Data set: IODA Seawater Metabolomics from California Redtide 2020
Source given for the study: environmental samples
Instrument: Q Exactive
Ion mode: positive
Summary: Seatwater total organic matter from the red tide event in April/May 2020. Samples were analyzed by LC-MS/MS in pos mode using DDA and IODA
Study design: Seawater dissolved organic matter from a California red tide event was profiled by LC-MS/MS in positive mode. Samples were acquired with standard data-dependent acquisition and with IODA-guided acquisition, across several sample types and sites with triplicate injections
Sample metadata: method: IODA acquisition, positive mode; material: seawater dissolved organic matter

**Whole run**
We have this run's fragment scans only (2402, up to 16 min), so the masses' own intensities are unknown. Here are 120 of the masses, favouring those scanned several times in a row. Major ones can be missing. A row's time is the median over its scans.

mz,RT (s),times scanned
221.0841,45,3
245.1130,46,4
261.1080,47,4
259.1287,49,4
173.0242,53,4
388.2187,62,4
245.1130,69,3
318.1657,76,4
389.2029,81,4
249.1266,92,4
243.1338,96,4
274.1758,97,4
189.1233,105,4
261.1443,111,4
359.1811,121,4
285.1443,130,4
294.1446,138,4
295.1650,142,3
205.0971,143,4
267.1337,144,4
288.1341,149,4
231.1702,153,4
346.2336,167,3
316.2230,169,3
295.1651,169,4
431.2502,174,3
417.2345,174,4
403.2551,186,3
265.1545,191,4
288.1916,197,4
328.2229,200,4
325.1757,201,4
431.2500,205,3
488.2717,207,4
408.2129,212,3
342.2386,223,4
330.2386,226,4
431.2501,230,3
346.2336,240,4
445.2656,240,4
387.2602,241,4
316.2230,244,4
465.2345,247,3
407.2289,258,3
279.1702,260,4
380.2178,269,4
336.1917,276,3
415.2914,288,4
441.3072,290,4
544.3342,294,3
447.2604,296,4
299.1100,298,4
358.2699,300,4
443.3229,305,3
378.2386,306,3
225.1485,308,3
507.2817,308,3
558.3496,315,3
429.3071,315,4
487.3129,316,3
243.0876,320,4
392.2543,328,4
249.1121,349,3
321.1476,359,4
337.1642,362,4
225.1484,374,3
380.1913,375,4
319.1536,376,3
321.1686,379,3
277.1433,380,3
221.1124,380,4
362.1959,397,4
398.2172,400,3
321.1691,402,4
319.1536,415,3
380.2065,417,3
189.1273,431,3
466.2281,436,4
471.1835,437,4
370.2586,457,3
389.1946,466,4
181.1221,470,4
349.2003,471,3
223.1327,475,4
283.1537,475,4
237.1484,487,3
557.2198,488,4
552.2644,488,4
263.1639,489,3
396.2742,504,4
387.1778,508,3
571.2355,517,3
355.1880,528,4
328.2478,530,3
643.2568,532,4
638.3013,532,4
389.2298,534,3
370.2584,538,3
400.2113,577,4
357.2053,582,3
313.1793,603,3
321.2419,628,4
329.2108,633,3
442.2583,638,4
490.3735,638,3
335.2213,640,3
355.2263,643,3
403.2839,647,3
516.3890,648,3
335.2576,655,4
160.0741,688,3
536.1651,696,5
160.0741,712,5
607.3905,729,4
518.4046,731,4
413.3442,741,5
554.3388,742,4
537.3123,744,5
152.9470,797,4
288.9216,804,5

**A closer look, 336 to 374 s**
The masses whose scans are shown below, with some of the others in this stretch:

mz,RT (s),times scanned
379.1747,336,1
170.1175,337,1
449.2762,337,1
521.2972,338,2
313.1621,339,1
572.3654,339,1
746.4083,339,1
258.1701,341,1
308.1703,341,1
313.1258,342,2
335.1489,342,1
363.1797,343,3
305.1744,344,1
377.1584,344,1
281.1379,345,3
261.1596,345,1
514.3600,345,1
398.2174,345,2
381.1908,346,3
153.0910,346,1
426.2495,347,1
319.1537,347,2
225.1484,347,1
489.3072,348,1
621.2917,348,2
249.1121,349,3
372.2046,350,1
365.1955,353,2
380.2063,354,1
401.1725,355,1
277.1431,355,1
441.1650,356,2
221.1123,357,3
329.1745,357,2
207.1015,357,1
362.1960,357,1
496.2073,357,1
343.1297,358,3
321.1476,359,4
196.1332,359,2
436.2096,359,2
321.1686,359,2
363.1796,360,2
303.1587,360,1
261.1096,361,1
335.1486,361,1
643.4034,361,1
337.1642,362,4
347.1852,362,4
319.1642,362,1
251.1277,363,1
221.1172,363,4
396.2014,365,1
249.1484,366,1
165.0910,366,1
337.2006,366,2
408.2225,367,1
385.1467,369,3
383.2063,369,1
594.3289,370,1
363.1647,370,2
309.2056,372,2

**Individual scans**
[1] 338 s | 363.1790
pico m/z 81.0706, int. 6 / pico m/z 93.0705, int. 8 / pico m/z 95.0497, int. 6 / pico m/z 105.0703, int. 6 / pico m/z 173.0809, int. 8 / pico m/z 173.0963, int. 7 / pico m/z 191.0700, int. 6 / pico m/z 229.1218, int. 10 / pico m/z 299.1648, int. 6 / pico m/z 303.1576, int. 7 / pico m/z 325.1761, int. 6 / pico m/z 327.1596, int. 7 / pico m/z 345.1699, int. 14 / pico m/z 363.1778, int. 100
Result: Losses from the precursor: H2O to 345.1699, 2 H2O to 327.1596, C2H4O2 to 303.1576. Low-mass fragments fit 105.0703 C8H9+, 95.0497 C6H7O+, 93.0705 C7H9+, 81.0706 C6H9+.

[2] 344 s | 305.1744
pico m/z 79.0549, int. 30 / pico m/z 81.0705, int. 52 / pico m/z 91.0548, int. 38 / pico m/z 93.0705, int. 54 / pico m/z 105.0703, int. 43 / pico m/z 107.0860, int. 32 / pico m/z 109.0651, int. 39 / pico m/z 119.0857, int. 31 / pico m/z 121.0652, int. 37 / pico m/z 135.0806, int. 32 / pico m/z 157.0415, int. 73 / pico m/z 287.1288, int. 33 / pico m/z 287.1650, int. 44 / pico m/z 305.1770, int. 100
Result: Composition C18H25O4+; not identified further. Estimated probability 1.00.
Fragment ions: 79.0549: C6H7+; 81.0705: C6H9+; 91.0548: C7H7+; 93.0705: C7H9+; 105.0703: C8H9+; 107.0860: C8H11+ loss of C10H14O4; 109.0651: C7H9O+ loss of C11H16O3; 119.0857: C9H11+ loss of C9H14O4; 121.0652: C8H9O+ loss of C10H16O3; 135.0806: C9H11O+ loss of C9H14O3; 287.1650: C18H23O3+ loss of H2O; 305.1770: precursor

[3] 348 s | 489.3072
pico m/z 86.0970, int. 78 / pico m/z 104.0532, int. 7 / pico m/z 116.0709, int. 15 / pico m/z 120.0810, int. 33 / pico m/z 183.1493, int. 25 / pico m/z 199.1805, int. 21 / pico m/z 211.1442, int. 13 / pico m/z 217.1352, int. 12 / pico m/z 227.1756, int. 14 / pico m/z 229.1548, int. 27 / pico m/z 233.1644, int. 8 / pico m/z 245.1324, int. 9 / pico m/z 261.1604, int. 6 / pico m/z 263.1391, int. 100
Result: Likely formula C26H40N4O5 ([M+H]+, ion C26H41N4O5+). A better scan would help confirm this. Estimated probability 0.72.
Fragment ions: 86.0970: C5H12N+; 116.0709: C5H10NO2+; 120.0810: C8H10N+; 183.1493: C10H19N2O+; 199.1805: C11H23N2O+; 211.1442: C11H19N2O2+; 227.1756: C12H23N2O2+; 229.1548: C11H21N2O3+; 233.1644: C14H21N2O+; 245.1324: C19H17+; 261.1604: C15H21N2O2+; 263.1391: C14H19N2O3+

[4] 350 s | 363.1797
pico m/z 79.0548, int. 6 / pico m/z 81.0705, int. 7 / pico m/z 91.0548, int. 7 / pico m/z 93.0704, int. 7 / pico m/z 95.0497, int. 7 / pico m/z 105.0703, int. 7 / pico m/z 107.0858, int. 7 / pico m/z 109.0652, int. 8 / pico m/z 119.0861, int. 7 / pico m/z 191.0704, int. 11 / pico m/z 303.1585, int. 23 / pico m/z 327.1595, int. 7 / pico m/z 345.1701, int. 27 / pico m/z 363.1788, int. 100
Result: Formula only (level 4): ion C20H27O6+; adduct uncertain.
Fragment ions: 79.0548: C6H7+; 81.0705: C6H9+; 91.0548: C7H7+; 93.0704: C7H9+; 95.0497: C6H7O+; 105.0703: C8H9+; 107.0858: C8H11+; 109.0652: C7H9O+; 119.0861: C9H11+; 191.0704: C11H11O3+ loss of C9H16O3; 303.1585: C18H23O4+ loss of C2H4O2; 327.1595: C20H23O4+ loss of 2 H2O; 345.1701: C20H25O5+ loss of H2O; 363.1788: precursor

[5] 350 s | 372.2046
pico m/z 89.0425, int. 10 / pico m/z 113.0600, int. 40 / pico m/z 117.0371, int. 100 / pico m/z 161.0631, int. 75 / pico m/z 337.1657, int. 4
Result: Low-mass fragments fit 113.0600 C6H9O2+. Candidate ion formulas, none certain: C15H34NO7S+, score 0.17.

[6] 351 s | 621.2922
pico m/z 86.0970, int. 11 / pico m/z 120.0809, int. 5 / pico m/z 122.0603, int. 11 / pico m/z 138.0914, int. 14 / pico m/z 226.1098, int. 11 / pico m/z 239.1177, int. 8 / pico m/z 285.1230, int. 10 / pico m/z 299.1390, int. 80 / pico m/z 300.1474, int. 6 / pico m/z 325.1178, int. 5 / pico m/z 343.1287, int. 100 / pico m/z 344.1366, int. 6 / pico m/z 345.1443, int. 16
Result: Likely formula C33H40N4O8 ([M+H]+, ion C33H41N4O8+). Estimated probability 0.97. Likely class: Tetrapyrroles and derivatives.
Fragment ions: 86.0970: C5H12N+; 120.0809: C8H10N+; 122.0603: C7H8NO+; 138.0914: C8H12NO+; 226.1098: C14H14N2O+•; 239.1177: C15H15N2O+; 285.1230: C16H17N2O3+; 299.1390: C17H19N2O3+; 325.1178: C18H17N2O4+; 343.1287: C18H19N2O5+; 345.1443: C18H21N2O5+
Possible structures for C33H40N4O8 [M+H]+ (probability): C=CC1=C(C)C(=O)NC1(O)Cc1[nH]c(Cc2[nH]c3c(c2C)C(=O)CC3=C2NC(C(=O)O)C(C)C2CCC(=O)O)c(CC)c1CO (0.16); C=CC1=C(C)C(=O)NC1(O)Cc1[nH]c(Cc2[nH]c3c(c2C)C(=O)CC3=C2NC(CC(=O)O)C(C)C2CC(=O)O)c(CC)c1CO (0.04); not listed (0.80)

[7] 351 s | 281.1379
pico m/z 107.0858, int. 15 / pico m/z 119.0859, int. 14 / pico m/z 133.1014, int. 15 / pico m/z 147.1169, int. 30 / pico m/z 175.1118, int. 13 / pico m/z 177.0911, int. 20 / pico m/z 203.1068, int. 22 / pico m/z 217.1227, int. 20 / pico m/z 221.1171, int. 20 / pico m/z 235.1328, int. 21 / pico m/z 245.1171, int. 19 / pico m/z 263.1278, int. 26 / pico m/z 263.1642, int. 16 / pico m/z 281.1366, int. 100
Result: Level 3: related to the [M+H-2H2O]+ ion of Dihydroartemisinin, CC1CCC2C(C)C(O)OC3OC4(C)CCC1C32OO4, with +O2 (+31.9898 Da). Ion formula C15H21O5+. The formula is firmer than the structure.
Fragment ions: 107.0858: C8H11+ loss of C7H10O5; 119.0859: C9H11+ loss of C6H10O5; 147.1169: C11H15+ loss of C4H6O5; 175.1118: C12H15O+ loss of C3H6O4; 177.0911: C11H13O2+ loss of C4H8O3; 203.1068: C13H15O2+ loss of C2H6O3; 217.1227: C14H17O2+ loss of CH2O2 + H2O; 221.1171: C13H17O3+ loss of C2H4O2; 235.1328: C14H19O3+ loss of CH2O2; 245.1171: C15H17O3+ loss of 2 H2O; 263.1278: C15H19O4+ loss of H2O; 281.1366: precursor

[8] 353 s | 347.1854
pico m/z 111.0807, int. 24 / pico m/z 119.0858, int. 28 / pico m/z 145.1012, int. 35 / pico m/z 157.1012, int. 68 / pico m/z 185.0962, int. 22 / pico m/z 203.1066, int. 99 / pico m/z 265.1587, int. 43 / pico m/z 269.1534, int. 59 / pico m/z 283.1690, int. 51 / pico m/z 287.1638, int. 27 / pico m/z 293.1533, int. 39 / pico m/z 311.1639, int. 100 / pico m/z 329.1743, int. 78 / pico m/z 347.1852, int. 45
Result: Composition C20H27O5+; not identified further. Estimated probability 1.00.
Fragment ions: 111.0807: C7H11O+; 119.0858: C9H11+; 157.1012: C12H13+ loss of C8H14O5; 185.0962: C13H13O+ loss of C7H14O4; 203.1066: C13H15O2+ loss of C7H12O3; 265.1587: C19H21O+; 269.1534: C18H21O2+ loss of C2H6O3; 283.1690: C19H23O2+ loss of CH2O2 + H2O; 287.1638: C18H23O3+ loss of C2H4O2; 293.1533: C20H21O2+ loss of 3 H2O; 311.1639: C20H23O3+ loss of 2 H2O; 329.1743: C20H25O4+ loss of H2O; 347.1852: precursor

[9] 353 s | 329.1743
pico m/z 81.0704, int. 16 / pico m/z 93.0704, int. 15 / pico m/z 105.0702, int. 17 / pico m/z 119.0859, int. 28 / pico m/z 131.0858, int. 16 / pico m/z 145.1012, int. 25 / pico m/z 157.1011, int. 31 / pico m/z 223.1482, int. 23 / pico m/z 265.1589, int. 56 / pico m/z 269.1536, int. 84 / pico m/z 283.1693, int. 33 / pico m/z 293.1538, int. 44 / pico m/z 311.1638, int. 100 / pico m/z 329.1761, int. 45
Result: Formula only (level 4): ion C20H25O4+; adduct uncertain.
Fragment ions: 81.0704: C6H9+; 93.0704: C7H9+; 105.0702: C8H9+; 119.0859: C9H11+; 157.1011: C12H13+ loss of C8H12O4; 223.1482: C17H19+ loss of C3H6O4; 265.1589: C19H21O+ loss of CH2O2 + H2O; 269.1536: C18H21O2+ loss of C2H4O2; 283.1693: C19H23O2+ loss of CH2O2; 293.1538: C20H21O2+ loss of 2 H2O; 311.1638: C20H23O3+ loss of H2O; 329.1761: precursor

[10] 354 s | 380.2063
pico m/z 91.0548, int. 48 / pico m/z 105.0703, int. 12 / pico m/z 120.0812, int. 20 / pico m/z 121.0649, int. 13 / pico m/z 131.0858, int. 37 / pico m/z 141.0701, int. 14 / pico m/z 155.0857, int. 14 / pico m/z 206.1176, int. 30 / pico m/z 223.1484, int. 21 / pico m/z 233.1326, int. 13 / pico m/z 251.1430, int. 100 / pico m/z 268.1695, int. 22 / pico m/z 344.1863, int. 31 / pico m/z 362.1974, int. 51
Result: Composition C20H30NO6+; not identified further. Estimated probability 1.00.
Fragment ions: 91.0548: C7H7+; 105.0703: C8H9+; 120.0812: C8H10N+; 121.0649: C8H9O+; 141.0701: C11H9+; 155.0857: C12H11+; 206.1176: C12H16NO2+ loss of C8H14O4; 223.1484: C17H19+; 233.1326: C18H17+; 251.1430: C18H19O+; 268.1695: C18H22NO+; 344.1863: C20H26NO4+ loss of 2 H2O; 362.1974: C20H28NO5+ loss of H2O

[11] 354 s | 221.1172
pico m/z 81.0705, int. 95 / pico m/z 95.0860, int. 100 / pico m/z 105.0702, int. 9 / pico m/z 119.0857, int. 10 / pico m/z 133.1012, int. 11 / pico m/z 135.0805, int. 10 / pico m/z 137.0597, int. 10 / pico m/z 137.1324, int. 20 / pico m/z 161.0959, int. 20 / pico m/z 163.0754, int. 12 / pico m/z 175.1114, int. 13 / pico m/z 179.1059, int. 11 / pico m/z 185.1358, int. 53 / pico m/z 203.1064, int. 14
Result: Losses from the precursor: H2O to 203.1064, C2H2O to 179.1059, CH2O2 to 175.1114, C2H4O2 to 161.0959. Low-mass fragments fit 135.0805 C9H11O+, 119.0857 C9H11+, 105.0702 C8H9+, 95.0860 C7H11+, 81.0705 C6H9+.

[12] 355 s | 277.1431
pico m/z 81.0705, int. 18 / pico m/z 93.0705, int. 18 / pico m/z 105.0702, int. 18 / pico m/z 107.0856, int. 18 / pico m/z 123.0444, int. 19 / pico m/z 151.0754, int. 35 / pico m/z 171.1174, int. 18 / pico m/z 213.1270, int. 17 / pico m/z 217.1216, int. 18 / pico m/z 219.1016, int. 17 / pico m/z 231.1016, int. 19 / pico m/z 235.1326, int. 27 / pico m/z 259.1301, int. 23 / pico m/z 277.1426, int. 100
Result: Composition C16H21O4+; not identified further. Estimated probability 1.00.
Fragment ions: 81.0705: C6H9+ loss of C10H12O4; 93.0705: C7H9+ loss of C9H12O4; 105.0702: C8H9+ loss of C8H12O4; 107.0856: C8H11+ loss of C8H10O4; 123.0444: C7H7O2+ loss of C9H14O2; 151.0754: C9H11O2+ loss of C7H10O2; 171.1174: C13H15+ loss of C3H6O4; 213.1270: C15H17O+ loss of CH2O2 + H2O; 217.1216: C14H17O2+ loss of C2H4O2; 219.1016: C13H15O3+ loss of C3H6O; 231.1016: C14H15O3+ loss of C2H6O; 235.1326: C14H19O3+ loss of C2H2O; 277.1426: precursor

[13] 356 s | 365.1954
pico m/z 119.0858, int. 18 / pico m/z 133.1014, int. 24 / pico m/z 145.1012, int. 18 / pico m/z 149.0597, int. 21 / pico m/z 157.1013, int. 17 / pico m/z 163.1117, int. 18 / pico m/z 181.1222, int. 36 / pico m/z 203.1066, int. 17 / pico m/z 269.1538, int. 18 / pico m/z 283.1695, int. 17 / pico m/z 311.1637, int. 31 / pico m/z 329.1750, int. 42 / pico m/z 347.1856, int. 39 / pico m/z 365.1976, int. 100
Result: Losses from the precursor: H2O to 347.1856, 2 H2O to 329.1750, 3 H2O to 311.1637. Low-mass fragments fit 163.1117 C11H15O+, 157.1013 C12H13+, 119.0858 C9H11+.

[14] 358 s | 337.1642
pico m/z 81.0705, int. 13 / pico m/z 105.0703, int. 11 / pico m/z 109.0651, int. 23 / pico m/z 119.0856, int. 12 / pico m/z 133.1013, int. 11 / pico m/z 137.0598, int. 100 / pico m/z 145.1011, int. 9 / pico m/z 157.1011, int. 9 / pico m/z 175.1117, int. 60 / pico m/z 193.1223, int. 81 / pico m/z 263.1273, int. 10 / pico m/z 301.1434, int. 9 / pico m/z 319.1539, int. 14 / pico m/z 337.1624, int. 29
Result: Likely formula C18H24O6 ([M+H]+, ion C18H25O6+). Estimated probability 0.77.
Fragment ions: 81.0705: C6H9+; 105.0703: C8H9+; 109.0651: C7H9O+; 119.0856: C9H11+; 137.0598: C8H9O2+; 157.1011: C12H13+ loss of C6H12O6; 175.1117: C12H15O+ loss of C6H10O5; 193.1223: C12H17O2+ loss of C6H8O4; 263.1273: C15H19O4+ loss of C3H6O2; 301.1434: C18H21O4+ loss of 2 H2O; 319.1539: C18H23O5+ loss of H2O; 337.1624: precursor

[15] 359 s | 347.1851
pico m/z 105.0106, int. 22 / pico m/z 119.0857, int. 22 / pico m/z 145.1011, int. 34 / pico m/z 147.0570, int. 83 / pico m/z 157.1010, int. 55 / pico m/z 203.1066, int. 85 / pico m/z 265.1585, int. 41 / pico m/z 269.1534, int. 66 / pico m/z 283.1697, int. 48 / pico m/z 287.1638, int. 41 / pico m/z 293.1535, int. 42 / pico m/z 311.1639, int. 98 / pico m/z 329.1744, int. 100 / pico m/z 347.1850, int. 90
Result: Composition C20H27O5+; not identified further. Estimated probability 1.00.
Fragment ions: 119.0857: C9H11+; 157.1010: C12H13+ loss of C8H14O5; 203.1066: C13H15O2+ loss of C7H12O3; 265.1585: C19H21O+; 269.1534: C18H21O2+ loss of C2H6O3; 283.1697: C19H23O2+ loss of CH2O2 + H2O; 287.1638: C18H23O3+ loss of C2H4O2; 293.1535: C20H21O2+ loss of 3 H2O; 311.1639: C20H23O3+ loss of 2 H2O; 329.1744: C20H25O4+ loss of H2O; 347.1850: precursor

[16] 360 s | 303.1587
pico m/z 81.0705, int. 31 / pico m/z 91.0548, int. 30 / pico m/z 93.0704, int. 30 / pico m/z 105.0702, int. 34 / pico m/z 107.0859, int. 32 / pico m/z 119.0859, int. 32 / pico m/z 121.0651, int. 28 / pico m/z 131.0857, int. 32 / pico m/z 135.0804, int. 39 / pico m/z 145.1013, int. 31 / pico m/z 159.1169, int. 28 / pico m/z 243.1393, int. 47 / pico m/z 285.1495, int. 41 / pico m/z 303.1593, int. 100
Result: Composition C18H23O4+; not identified further. Estimated probability 0.97.
Fragment ions: 81.0705: C6H9+; 91.0548: C7H7+; 93.0704: C7H9+; 105.0702: C8H9+ loss of C10H14O4; 107.0859: C8H11+ loss of C10H12O4; 119.0859: C9H11+ loss of C9H12O4; 121.0651: C8H9O+ loss of C10H14O3; 135.0804: C9H11O+ loss of C9H12O3; 159.1169: C12H15+ loss of C6H8O4; 285.1495: C18H21O3+ loss of H2O; 303.1593: precursor

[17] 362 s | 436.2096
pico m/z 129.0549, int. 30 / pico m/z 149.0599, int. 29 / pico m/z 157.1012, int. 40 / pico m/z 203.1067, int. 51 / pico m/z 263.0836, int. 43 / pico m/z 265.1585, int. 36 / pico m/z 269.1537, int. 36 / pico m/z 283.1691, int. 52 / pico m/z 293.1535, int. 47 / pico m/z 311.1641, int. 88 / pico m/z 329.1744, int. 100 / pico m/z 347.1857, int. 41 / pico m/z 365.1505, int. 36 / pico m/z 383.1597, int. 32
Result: Probably not a sample metabolite as such: calcium adduct ion, CaC17H36N2O8+. Estimated probability 0.63.

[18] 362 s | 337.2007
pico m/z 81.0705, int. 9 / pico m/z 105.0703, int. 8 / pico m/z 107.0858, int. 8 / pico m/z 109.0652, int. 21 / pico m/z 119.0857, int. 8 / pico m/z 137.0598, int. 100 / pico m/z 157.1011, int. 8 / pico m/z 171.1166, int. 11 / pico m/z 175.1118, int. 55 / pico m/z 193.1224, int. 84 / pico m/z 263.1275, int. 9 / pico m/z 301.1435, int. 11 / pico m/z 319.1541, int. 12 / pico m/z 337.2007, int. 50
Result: Ion formula probably C19H29O5+. Estimated probability 0.80.
Fragment ions: 81.0705: C6H9+; 105.0703: C8H9+; 107.0858: C8H11+; 109.0652: C7H9O+; 119.0857: C9H11+; 137.0598: C8H9O2+; 157.1011: C12H13+ loss of C7H16O5; 171.1166: C13H15+ loss of C6H14O5; 175.1118: C12H15O+ loss of C7H14O4; 193.1224: C12H17O2+ loss of C7H12O3; 263.1275: C15H19O4+ loss of C4H10O; 337.2007: precursor

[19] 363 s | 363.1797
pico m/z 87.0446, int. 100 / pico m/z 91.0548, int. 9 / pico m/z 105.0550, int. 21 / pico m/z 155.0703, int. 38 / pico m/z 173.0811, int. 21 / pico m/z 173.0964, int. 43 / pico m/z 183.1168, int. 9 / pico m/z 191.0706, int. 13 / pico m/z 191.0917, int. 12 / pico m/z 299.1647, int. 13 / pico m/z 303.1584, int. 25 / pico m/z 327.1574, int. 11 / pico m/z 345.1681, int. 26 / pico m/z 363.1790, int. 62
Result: Composition C20H27O6+; not identified further. Estimated probability 1.00.
Fragment ions: 87.0446: C4H7O2+; 91.0548: C7H7+; 105.0550: C4H9O3+; 155.0703: C8H11O3+; 173.0811: C8H13O4+ loss of C12H14O2; 173.0964: C12H13O+ loss of C8H14O5; 183.1168: C14H15+ loss of C6H12O6; 191.0706: C11H11O3+ loss of C9H16O3; 191.0917: C8H15O5+ loss of C12H12O; 299.1647: C19H23O3+ loss of CH2O2 + H2O; 303.1584: C18H23O4+ loss of C2H4O2; 363.1790: precursor

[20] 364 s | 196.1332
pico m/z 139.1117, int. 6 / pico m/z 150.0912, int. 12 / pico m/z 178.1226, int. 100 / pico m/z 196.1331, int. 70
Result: Composition C11H18NO2+; not identified further. Estimated probability 1.00.
Fragment ions: 139.1117: C9H15O+ loss of C2H3NO; 150.0912: C9H12NO+ loss of C2H6O; 178.1226: C11H16NO+ loss of H2O; 196.1331: precursor

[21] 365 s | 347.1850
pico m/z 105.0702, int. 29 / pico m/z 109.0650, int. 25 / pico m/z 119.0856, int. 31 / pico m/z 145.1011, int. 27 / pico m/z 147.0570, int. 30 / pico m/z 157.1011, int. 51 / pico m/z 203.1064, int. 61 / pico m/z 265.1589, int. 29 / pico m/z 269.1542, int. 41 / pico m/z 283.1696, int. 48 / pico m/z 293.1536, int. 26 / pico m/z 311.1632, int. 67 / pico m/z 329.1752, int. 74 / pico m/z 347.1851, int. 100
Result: Composition C20H27O5+; not identified further. Estimated probability 1.00.
Fragment ions: 105.0702: C8H9+; 109.0650: C7H9O+; 119.0856: C9H11+; 157.1011: C12H13+ loss of C8H14O5; 203.1064: C13H15O2+ loss of C7H12O3; 265.1589: C19H21O+; 269.1542: C18H21O2+ loss of C2H6O3; 283.1696: C19H23O2+ loss of CH2O2 + H2O; 293.1536: C20H21O2+ loss of 3 H2O; 311.1632: C20H23O3+ loss of 2 H2O; 329.1752: C20H25O4+ loss of H2O; 347.1851: precursor

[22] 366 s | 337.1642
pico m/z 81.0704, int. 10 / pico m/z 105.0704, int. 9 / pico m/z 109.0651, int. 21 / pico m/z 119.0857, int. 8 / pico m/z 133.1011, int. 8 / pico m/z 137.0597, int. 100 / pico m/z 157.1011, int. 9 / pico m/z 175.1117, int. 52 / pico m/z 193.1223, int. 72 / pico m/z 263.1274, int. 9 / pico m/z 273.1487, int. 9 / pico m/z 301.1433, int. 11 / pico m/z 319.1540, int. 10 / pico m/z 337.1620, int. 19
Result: Likely formula C18H24O6 ([M+H]+, ion C18H25O6+). Estimated probability 0.77.
Fragment ions: 81.0704: C6H9+; 105.0704: C8H9+; 109.0651: C7H9O+; 119.0857: C9H11+; 137.0597: C8H9O2+; 157.1011: C12H13+ loss of C6H12O6; 175.1117: C12H15O+ loss of C6H10O5; 193.1223: C12H17O2+ loss of C6H8O4; 263.1274: C15H19O4+ loss of C3H6O2; 273.1487: C17H21O3+ loss of CH2O2 + H2O; 301.1433: C18H21O4+ loss of 2 H2O; 319.1540: C18H23O5+ loss of H2O; 337.1620: precursor

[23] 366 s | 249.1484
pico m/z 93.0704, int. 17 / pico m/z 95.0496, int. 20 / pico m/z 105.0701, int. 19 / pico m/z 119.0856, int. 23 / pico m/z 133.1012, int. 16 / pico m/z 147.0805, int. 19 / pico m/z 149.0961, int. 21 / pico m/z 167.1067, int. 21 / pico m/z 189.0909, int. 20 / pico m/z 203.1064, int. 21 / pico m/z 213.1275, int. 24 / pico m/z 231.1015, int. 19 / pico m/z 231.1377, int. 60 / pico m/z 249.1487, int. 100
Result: Likely formula C15H20O3 ([M+H]+, ion C15H21O3+). Estimated probability 0.79. Likely class: Prenol lipids.
Fragment ions: 93.0704: C7H9+ loss of C8H12O3; 95.0496: C6H7O+ loss of C9H14O2; 105.0701: C8H9+ loss of C7H12O3; 119.0856: C9H11+ loss of C6H10O3; 147.0805: C10H11O+ loss of C5H10O2; 149.0961: C10H13O+ loss of C5H8O2; 167.1067: C10H15O2+ loss of C5H6O; 189.0909: C12H13O2+ loss of C3H8O; 203.1064: C13H15O2+ loss of C2H6O; 213.1275: C15H17O+ loss of 2 H2O; 231.1377: C15H19O2+ loss of H2O; 249.1487: precursor

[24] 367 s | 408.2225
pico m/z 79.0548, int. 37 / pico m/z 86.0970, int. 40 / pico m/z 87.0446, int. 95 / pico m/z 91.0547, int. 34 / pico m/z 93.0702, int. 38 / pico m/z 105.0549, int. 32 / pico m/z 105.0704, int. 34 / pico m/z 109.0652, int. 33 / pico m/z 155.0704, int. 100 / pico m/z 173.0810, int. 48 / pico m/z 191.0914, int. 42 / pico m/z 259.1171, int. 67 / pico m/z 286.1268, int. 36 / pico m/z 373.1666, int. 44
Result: Ion formula probably C18H34NO9+. Estimated probability 0.77.
Fragment ions: 79.0548: C6H7+; 87.0446: C4H7O2+; 91.0547: C7H7+; 93.0702: C7H9+; 105.0549: C4H9O3+; 105.0704: C8H9+; 109.0652: C7H9O+; 155.0704: C8H11O3+; 173.0810: C8H13O4+; 191.0914: C8H15O5+; 259.1171: C12H19O6+ loss of C6H15NO3

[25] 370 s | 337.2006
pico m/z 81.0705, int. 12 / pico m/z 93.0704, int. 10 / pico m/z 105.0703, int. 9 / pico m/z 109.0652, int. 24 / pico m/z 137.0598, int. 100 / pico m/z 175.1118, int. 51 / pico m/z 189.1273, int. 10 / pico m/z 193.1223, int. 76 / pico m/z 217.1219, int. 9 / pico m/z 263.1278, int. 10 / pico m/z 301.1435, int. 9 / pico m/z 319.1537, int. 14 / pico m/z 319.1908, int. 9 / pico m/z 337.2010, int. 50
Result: Ion formula probably C19H29O5+. Estimated probability 0.80.
Fragment ions: 81.0705: C6H9+; 93.0704: C7H9+; 105.0703: C8H9+; 109.0652: C7H9O+; 137.0598: C8H9O2+; 175.1118: C12H15O+ loss of C7H14O4; 189.1273: C13H17O+ loss of C6H12O4; 193.1223: C12H17O2+ loss of C7H12O3; 217.1219: C14H17O2+ loss of C5H12O3; 263.1278: C15H19O4+ loss of C4H10O; 319.1908: C19H27O4+ loss of H2O; 337.2010: precursor

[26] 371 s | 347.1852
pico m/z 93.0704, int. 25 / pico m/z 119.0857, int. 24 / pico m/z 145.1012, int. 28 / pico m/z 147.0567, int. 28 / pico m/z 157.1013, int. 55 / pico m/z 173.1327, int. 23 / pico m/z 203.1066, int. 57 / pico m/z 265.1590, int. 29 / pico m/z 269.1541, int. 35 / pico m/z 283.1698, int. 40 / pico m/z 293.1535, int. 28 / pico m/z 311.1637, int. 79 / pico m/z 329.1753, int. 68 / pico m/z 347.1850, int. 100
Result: Composition C20H27O5+; not identified further. Estimated probability 1.00.
Fragment ions: 93.0704: C7H9+; 119.0857: C9H11+; 157.1013: C12H13+ loss of C8H14O5; 173.1327: C13H17+ loss of C7H10O5; 203.1066: C13H15O2+ loss of C7H12O3; 265.1590: C19H21O+; 269.1541: C18H21O2+ loss of C2H6O3; 283.1698: C19H23O2+ loss of CH2O2 + H2O; 293.1535: C20H21O2+ loss of 3 H2O; 311.1637: C20H23O3+ loss of 2 H2O; 329.1753: C20H25O4+ loss of H2O; 347.1850: precursor

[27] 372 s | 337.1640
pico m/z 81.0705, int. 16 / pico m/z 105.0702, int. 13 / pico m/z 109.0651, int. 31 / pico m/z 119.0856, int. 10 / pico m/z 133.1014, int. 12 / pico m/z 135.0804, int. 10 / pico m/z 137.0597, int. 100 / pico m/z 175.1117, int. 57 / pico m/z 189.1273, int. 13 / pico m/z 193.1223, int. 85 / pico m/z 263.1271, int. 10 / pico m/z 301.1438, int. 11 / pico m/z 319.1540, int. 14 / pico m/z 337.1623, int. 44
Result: Likely formula C18H24O6 ([M+H]+, ion C18H25O6+). Estimated probability 0.77.
Fragment ions: 81.0705: C6H9+; 105.0702: C8H9+; 109.0651: C7H9O+; 119.0856: C9H11+; 135.0804: C9H11O+; 137.0597: C8H9O2+; 175.1117: C12H15O+ loss of C6H10O5; 189.1273: C13H17O+ loss of C5H8O5; 193.1223: C12H17O2+ loss of C6H8O4; 263.1271: C15H19O4+ loss of C3H6O2; 301.1438: C18H21O4+ loss of 2 H2O; 319.1540: C18H23O5+ loss of H2O; 337.1623: precursor

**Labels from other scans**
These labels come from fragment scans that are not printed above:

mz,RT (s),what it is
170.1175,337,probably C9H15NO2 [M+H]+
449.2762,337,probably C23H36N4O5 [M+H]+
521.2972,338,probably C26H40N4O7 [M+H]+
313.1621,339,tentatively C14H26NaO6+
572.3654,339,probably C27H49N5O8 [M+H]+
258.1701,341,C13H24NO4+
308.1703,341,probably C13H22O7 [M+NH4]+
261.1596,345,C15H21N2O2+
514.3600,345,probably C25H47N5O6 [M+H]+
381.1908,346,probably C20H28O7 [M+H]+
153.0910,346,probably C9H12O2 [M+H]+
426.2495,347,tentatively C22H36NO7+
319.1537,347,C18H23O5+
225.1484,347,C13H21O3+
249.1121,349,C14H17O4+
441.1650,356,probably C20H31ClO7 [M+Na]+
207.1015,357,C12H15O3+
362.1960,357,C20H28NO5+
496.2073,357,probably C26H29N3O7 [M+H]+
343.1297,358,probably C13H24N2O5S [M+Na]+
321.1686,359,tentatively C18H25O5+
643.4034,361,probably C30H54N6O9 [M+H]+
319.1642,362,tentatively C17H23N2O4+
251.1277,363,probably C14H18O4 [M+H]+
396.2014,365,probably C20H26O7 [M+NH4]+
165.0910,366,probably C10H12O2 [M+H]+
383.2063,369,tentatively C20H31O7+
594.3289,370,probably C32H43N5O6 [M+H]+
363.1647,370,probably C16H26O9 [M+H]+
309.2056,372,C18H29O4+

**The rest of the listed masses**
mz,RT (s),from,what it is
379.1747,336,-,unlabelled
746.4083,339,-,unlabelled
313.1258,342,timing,probably [M+Na]+ of the molecule that gives 308.1703 (C13H22O7)
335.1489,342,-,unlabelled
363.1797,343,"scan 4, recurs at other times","C20H27O6+ (perhaps background, or a peak's tail)"
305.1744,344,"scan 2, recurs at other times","C18H25O4+ (perhaps background, or a peak's tail)"
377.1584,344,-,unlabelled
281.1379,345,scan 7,C15H21O5+
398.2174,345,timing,probably [M+NH4]+ of the molecule that gives 381.1908 (C20H28O7)
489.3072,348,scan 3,probably C26H40N4O5 [M+H]+
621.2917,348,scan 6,probably C33H40N4O8 [M+H]+
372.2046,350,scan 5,unlabelled
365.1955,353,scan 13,unlabelled
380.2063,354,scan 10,C20H30NO6+
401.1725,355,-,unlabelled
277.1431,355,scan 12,C16H21O4+
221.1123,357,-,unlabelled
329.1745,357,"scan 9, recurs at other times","C20H25O4+ (perhaps background, or a peak's tail)"
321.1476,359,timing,probably [M+H]+ of the molecule that gives 343.1297 (C13H24N2O5S)
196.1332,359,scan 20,C11H18NO2+
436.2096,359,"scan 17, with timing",probably [M+NH4]+ of the molecule that gives 441.1650 (C20H31ClO7)
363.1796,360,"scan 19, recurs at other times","C20H27O6+ (perhaps background, or a peak's tail)"
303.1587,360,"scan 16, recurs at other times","C18H23O4+ (perhaps background, or a peak's tail)"
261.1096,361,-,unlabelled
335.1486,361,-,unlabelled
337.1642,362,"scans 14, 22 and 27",probably C18H24O6 [M+H]+
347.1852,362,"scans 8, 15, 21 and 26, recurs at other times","C20H27O5+ (perhaps background, or a peak's tail)"
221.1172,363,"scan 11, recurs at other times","unlabelled (perhaps background, or a peak's tail)"
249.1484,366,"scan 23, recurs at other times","probably C15H20O3 [M+H]+ (perhaps background, or a peak's tail)"
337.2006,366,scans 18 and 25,tentatively C19H29O5+
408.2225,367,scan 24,tentatively C18H34NO9+
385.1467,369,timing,probably [M+Na]+ of the molecule that gives 363.1647 (C16H26O9)

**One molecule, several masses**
- At 341 s, 2 masses probably come from one molecule, C13H22O7: 308.1703 [M+NH4]+ and 313.1258 [M+Na]+.
- At 346 s, 2 masses probably come from one molecule, C20H28O7: 381.1908 [M+H]+ and 398.2174 [M+NH4]+.
- At 356 s, 2 masses probably come from one molecule, C20H31ClO7: 441.1650 [M+Na]+ and 436.2096 [M+NH4]+.
- At 358 s, 2 masses probably come from one molecule, C13H24N2O5S: 343.1297 [M+Na]+ and 321.1476 [M+H]+.
- At 370 s, 2 masses probably come from one molecule, C16H26O9: 363.1647 [M+H]+ and 385.1467 [M+Na]+.